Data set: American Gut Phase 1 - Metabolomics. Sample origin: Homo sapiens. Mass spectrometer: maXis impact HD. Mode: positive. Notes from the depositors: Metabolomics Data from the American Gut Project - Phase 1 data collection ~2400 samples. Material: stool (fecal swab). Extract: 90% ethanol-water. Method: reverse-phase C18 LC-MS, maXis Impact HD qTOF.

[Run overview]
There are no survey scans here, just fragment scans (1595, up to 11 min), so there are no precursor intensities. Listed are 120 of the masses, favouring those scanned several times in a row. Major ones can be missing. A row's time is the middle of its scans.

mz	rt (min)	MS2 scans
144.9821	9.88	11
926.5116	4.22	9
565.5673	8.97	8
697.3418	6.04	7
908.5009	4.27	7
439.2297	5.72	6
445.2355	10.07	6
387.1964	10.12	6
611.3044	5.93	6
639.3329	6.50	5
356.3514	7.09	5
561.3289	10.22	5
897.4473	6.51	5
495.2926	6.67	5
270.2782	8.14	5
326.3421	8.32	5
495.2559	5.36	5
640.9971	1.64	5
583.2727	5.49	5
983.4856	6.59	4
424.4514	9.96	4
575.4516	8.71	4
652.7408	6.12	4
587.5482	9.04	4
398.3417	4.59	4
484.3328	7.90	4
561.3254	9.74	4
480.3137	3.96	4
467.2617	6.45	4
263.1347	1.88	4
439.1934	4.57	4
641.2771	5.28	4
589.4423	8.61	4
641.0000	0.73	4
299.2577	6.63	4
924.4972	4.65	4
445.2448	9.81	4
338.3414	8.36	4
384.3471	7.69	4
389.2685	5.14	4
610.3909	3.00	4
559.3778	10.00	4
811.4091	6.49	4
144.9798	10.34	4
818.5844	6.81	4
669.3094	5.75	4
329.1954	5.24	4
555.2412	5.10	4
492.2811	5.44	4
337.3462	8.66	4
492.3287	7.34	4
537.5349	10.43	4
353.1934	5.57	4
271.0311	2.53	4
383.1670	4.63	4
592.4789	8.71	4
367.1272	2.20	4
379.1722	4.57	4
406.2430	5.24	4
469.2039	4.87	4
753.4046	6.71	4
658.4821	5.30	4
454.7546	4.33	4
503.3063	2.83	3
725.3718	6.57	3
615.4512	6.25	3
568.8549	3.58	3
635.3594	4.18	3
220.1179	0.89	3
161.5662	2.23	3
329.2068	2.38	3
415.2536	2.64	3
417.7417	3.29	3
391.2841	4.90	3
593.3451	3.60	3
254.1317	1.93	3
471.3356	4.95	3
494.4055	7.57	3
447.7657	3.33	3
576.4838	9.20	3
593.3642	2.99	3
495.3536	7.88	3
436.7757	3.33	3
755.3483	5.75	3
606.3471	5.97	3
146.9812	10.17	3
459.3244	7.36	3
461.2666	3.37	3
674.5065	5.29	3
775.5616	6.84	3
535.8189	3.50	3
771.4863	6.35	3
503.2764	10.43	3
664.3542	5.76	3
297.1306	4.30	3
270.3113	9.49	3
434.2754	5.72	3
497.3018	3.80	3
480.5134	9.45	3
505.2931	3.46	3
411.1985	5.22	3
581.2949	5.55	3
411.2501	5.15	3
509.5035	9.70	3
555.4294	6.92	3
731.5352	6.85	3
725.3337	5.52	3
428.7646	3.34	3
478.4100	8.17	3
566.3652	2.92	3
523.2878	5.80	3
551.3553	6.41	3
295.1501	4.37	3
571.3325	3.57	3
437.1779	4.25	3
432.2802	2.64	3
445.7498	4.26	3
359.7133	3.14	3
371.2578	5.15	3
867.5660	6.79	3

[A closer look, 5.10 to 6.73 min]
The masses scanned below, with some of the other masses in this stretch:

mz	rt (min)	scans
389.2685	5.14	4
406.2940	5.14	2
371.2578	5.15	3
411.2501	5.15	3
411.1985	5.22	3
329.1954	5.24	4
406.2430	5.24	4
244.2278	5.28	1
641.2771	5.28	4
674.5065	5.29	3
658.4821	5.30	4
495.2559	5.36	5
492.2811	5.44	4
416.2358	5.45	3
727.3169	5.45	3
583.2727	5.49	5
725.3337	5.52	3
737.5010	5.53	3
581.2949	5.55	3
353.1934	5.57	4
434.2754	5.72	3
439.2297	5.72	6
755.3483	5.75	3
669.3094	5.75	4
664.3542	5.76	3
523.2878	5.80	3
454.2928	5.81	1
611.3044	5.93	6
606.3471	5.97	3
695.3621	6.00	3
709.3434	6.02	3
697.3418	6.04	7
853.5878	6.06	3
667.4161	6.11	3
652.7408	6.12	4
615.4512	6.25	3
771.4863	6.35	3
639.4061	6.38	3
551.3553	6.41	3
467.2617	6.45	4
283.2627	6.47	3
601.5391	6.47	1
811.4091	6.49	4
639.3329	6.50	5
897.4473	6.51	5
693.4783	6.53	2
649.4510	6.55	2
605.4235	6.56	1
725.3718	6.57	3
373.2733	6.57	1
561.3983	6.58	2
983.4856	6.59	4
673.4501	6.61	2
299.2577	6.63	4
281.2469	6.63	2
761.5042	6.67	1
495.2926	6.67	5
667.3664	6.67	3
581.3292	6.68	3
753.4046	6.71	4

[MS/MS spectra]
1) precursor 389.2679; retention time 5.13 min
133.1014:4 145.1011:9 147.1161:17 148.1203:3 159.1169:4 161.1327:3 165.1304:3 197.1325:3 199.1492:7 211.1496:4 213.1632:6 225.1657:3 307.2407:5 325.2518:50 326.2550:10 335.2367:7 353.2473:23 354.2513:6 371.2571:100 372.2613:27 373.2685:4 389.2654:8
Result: Ion formula C24H37O4+; adduct and structure open. Likely class: Steroids and steroid derivatives.
Peaks: 145.1011 = C11H13+; 147.1161 = C11H15+; 159.1169 = C12H15+; 213.1632 = C16H21+ (loss of C8H16O4); 307.2407 = C23H31+; 325.2518 = C23H33O+ (loss of CH2O2 + H2O); 335.2367 = C24H31O+ (loss of 3 H2O); 353.2473 = C24H33O2+ (loss of 2 H2O); 371.2571 = C24H35O3+ (loss of H2O); 389.2654 = C24H37O4+ (precursor)

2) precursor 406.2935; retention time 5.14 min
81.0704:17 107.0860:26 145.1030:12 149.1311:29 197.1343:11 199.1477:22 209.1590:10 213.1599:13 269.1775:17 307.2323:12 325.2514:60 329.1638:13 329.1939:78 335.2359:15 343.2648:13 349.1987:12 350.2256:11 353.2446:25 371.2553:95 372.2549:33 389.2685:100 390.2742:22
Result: Ion formula C24H40NO4+; adduct and structure open.
Peaks: 81.0704 = C6H9+; 107.0860 = C8H11+; 199.1477 = C15H19+; 325.2514 = C23H33O+; 335.2359 = C24H31O+; 371.2553 = C24H35O3+ (loss of H2O + NH3); 372.2549 = C23H34NO3+; 389.2685 = C24H37O4+ (loss of NH3)

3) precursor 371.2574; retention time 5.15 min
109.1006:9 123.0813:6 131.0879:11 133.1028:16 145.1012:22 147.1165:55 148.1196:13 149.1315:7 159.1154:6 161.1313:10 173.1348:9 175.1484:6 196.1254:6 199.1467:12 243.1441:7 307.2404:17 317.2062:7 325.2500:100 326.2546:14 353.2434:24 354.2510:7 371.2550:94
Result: Ion formula C24H35O3+; adduct and structure open. Possibly formed in the source.
Peaks: 109.1006 = C8H13+; 145.1012 = C11H13+; 147.1165 = C11H15+; 149.1315 = C11H17+; 161.1313 = C12H17+; 175.1484 = C13H19+ (loss of C11H16O3); 199.1467 = C15H19+ (loss of C9H16O3); 307.2404 = C23H31+ (loss of CH2O2 + H2O); 325.2500 = C23H33O+ (loss of CH2O2); 371.2550 = C24H35O3+ (precursor)

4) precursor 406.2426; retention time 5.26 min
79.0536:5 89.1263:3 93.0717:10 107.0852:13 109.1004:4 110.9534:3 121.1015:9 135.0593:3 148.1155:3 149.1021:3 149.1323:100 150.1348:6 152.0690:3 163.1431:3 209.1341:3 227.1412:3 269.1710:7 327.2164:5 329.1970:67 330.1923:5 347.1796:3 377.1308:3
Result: C19H36NO8+; most likely C19H32O8 as [M+NH4]+. No structure assigned. Likely class: Carboxylic acids and derivatives.
Peaks: 79.0536 = C6H7+; 107.0852 = C8H11+; 109.1004 = C8H13+; 121.1015 = C9H13+; 149.1323 = C11H17+; 327.2164 = C18H31O5+ (loss of CH5NO3); 329.1970 = C17H29O6+ (loss of C2H7NO2); 330.1923 = C16H28NO6+ (loss of C3H8O2)

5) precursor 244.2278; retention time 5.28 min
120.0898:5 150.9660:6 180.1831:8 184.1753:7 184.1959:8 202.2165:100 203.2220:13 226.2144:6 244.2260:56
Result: C14H30NO2+; most likely C14H29NO2 as [M+H]+. No structure assigned.
Possible structures for C14H29NO2 [M+H]+ (probability): N-(12-hydroxydodecyl)acetamide, CC(=O)NCCCCCCCCCCCCO 7%; N-dodecyl-N-hydroxyacetamide, CCCCCCCCCCCCN(O)C(C)=O 4%; something else 89%
Peaks: 202.2165 = C12H28NO+ (loss of C2H2O); 244.2260 = C14H30NO2+ (precursor)

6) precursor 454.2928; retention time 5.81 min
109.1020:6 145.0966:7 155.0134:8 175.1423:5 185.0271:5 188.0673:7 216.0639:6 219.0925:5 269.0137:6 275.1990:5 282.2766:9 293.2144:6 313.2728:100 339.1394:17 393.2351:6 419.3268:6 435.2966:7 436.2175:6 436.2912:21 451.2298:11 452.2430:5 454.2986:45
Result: lysophosphatidylethanolamine; LPE 16:0; C21H44NO7P; [M+H]+.
Peaks: 188.0673 = C4H15NO5P+; 275.1990 = C18H27O2+; 313.2728 = C19H37O3+ (loss of C2H8NO4P)

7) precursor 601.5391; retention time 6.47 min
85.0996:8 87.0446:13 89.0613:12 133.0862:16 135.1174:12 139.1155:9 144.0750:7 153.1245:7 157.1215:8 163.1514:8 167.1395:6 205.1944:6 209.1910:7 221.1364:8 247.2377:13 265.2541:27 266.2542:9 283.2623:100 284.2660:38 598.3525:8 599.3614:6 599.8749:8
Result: Ion formula C36H73O6+; adduct and structure open.
Peaks: 87.0446 = C4H7O2+; 135.1174 = C10H15+; 157.1215 = C9H17O2+; 205.1944 = C15H25+; 283.2623 = C18H35O2+

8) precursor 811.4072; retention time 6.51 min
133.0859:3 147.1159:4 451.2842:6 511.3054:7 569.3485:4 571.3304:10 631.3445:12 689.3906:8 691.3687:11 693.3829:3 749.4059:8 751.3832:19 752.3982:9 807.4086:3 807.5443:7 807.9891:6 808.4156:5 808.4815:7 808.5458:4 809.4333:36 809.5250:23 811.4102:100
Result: Tentative composition C39H64NaO16+. This scan alone may not settle the call.

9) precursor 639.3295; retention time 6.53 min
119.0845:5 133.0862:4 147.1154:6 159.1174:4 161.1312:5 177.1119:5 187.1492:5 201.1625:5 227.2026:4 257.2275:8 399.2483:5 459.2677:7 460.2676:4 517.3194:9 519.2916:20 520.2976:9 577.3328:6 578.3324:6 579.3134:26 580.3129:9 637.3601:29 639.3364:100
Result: Neutral losses: C6H12O6 to 459.2677. Small ions: 159.1174 C12H15+, 119.0845 C9H11+. No confident formula. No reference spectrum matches.

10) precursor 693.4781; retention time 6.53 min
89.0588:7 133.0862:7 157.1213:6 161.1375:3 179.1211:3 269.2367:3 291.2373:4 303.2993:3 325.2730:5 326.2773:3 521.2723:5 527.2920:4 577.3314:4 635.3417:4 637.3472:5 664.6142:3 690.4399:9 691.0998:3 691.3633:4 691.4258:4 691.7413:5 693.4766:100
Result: Tentative composition C36H69O12+. This scan alone may not settle the call.

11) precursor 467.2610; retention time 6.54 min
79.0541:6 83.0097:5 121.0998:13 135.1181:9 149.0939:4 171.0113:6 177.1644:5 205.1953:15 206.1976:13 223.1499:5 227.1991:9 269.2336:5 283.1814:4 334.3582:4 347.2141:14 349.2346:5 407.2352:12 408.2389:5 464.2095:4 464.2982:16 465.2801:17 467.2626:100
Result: Tentative composition C25H39O8+. This scan alone may not settle the call.

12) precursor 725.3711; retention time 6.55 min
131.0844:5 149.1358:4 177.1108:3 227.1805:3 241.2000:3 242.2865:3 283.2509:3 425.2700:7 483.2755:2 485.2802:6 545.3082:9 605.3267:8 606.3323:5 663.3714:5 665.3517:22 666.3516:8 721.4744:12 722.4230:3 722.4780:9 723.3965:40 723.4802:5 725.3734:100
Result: Tentative composition C35H58NaO14+. This scan alone may not settle the call.

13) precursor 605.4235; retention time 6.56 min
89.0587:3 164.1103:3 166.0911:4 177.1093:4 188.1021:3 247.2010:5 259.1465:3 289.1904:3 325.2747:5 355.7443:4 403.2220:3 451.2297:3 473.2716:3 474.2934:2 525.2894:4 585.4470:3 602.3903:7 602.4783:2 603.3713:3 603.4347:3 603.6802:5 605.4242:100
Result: Tentative composition C30H62NaO10+. This scan alone may not settle the call.

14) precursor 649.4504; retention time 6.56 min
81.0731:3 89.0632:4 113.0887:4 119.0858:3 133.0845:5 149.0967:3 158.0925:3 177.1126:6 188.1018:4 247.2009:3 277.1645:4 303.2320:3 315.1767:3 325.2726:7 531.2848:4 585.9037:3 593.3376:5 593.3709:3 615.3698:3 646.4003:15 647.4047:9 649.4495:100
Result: Tentative composition C32H66NaO11+. This scan alone may not settle the call.

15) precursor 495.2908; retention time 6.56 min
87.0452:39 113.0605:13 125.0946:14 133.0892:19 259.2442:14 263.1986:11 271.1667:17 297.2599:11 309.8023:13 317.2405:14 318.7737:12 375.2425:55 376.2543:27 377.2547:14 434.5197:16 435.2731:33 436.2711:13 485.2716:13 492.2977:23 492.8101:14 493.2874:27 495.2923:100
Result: Tentative composition C25H44NaO8+. This scan alone may not settle the call. Much of the strong signal is not assigned to this ion.

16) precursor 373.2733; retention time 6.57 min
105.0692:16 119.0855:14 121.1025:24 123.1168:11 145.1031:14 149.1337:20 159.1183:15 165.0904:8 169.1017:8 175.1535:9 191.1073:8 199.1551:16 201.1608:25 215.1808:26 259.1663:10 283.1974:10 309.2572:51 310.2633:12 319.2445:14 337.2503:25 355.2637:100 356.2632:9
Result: Ion formula C24H37O3+; adduct and structure open.
Peaks: 105.0692 = C8H9+; 119.0855 = C9H11+; 123.1168 = C9H15+; 165.0904 = C10H13O2+; 169.1017 = C13H13+; 191.1073 = C12H15O2+ (loss of C12H22O); 309.2572 = C23H33+ (loss of CH2O2 + H2O); 337.2503 = C24H33O+ (loss of 2 H2O); 355.2637 = C24H35O2+ (loss of H2O)

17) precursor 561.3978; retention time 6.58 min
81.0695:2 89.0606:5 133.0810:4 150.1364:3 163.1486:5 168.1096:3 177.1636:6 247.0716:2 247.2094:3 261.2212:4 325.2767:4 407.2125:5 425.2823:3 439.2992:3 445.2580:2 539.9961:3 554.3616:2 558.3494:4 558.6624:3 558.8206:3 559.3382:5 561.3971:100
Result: Tentative composition C28H58NaO9+. This scan alone may not settle the call.

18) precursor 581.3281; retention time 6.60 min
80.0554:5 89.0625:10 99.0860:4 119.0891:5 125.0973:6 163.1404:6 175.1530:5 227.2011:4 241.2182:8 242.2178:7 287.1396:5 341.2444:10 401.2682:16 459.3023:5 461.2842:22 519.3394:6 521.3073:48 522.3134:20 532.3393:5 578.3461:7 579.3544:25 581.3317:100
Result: Tentative composition C31H49O10+. This scan alone may not settle the call.

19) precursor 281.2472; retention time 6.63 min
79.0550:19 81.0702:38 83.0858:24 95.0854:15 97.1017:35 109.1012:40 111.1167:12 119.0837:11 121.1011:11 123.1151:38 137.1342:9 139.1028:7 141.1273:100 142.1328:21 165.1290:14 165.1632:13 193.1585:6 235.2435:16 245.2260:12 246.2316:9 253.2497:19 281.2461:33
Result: Ion formula C18H33O2+; adduct and structure open.
Peaks: 79.0550 = C6H7+; 81.0702 = C6H9+; 83.0858 = C6H11+ (loss of C12H22O2); 95.0854 = C7H11+ (loss of C11H22O2); 97.1017 = C7H13+ (loss of C11H20O2); 109.1012 = C8H13+ (loss of C10H20O2); 111.1167 = C8H15+ (loss of C10H18O2); 121.1011 = C9H13+ (loss of C9H20O2); 141.1273 = C9H17O+ (loss of C9H16O); 165.1632 = C12H21+ (loss of C6H12O2); 193.1585 = C13H21O+ (loss of C5H12O); 245.2260 = C18H29+ (loss of 2 H2O); 281.2461 = C18H33O2+ (precursor)

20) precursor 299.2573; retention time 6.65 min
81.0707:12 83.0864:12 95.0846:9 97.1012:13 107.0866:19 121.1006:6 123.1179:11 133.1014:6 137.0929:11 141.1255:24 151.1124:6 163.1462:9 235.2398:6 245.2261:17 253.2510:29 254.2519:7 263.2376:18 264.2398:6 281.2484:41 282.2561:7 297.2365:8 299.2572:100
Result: Ion formula C18H35O3+; adduct and structure open.
Peaks: 95.0846 = C7H11+; 97.1012 = C7H13+; 121.1006 = C9H13+; 151.1124 = C10H15O+; 245.2261 = C18H29+ (loss of 3 H2O); 253.2510 = C17H33O+ (loss of CH2O2); 263.2376 = C18H31O+ (loss of 2 H2O); 281.2484 = C18H33O2+ (loss of H2O); 299.2572 = C18H35O3+ (precursor)

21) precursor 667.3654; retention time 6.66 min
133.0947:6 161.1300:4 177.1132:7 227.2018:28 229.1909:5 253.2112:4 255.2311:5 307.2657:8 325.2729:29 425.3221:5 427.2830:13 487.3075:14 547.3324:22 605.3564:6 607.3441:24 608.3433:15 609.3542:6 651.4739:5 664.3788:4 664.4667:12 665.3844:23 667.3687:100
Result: Neutral losses: C2H4O2 to 607.3441. No confident formula. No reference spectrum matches.

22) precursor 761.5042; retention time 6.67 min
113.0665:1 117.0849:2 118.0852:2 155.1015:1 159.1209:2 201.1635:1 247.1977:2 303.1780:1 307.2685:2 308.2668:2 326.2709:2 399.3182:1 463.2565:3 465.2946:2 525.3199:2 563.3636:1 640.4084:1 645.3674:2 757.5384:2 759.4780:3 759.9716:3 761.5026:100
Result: Tentative composition C40H73O13+. This scan alone may not settle the call.

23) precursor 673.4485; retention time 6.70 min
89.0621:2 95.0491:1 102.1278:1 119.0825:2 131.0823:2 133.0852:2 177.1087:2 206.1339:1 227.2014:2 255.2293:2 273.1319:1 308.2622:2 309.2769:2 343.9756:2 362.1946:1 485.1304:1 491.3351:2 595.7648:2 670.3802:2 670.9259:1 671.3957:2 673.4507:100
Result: Tentative composition C36H65O11+. This scan alone may not settle the call.

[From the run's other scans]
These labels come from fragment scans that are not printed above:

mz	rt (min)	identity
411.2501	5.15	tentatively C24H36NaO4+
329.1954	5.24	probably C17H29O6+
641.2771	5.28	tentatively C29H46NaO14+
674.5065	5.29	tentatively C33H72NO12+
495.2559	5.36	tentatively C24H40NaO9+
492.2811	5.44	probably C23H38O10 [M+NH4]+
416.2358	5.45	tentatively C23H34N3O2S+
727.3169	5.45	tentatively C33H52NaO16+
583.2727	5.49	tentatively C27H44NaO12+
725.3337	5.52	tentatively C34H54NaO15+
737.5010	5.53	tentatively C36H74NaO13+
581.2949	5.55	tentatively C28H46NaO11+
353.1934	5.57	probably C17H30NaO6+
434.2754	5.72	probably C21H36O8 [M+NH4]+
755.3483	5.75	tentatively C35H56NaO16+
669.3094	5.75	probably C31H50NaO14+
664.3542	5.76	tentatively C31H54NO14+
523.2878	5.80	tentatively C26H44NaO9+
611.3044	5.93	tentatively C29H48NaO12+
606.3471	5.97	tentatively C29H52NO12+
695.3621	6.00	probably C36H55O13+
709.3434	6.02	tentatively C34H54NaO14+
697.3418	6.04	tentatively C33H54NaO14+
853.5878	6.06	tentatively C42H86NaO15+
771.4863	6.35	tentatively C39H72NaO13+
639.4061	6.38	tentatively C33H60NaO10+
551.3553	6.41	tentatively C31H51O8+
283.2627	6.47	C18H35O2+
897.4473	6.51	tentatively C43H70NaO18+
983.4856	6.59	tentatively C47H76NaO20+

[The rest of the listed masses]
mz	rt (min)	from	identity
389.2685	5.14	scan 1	C24H37O4+
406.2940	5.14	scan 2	C24H40NO4+
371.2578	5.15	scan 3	C24H35O3+
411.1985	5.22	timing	probably [M+Na]+ of the molecule that gives 406.2430 (C19H32O8)
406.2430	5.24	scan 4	probably C19H32O8 [M+NH4]+
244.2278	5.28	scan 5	probably C14H29NO2 [M+H]+
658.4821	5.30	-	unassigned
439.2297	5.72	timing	probably [M+Na]+ of the molecule that gives 434.2754 (C21H36O8)
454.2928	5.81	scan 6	LPE 16:0, C21H44NO7P [M+H]+
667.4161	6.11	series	probably an ethoxylated polymer, one of a series 44.026 Da apart in neutral mass
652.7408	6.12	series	probably an ethoxylated polymer, one of a series 44.026 Da apart in neutral mass
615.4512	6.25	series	probably an ethoxylated polymer, one of a series 44.026 Da apart in neutral mass
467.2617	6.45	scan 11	tentatively C25H39O8+
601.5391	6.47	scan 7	C36H73O6+
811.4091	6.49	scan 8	tentatively C39H64NaO16+
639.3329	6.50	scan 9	unassigned
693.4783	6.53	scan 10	tentatively C36H69O12+
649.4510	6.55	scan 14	tentatively C32H66NaO11+
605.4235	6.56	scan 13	tentatively C30H62NaO10+
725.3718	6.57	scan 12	tentatively C35H58NaO14+
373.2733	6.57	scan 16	C24H37O3+
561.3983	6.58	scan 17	tentatively C28H58NaO9+
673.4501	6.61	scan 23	tentatively C36H65O11+
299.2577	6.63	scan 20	C18H35O3+
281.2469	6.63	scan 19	C18H33O2+
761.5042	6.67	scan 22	tentatively C40H73O13+
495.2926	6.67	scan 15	tentatively C25H44NaO8+ (the spectrum may be mixed)
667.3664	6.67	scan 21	unassigned
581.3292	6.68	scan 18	tentatively C31H49O10+
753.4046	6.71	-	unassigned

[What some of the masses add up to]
- At 5.24 min, 2 masses probably come from one molecule, C19H32O8: 406.2430 [M+NH4]+ and 411.1985 [M+Na]+.
- At 5.72 min, 2 masses probably come from one molecule, C21H36O8: 434.2754 [M+NH4]+ and 439.2297 [M+Na]+.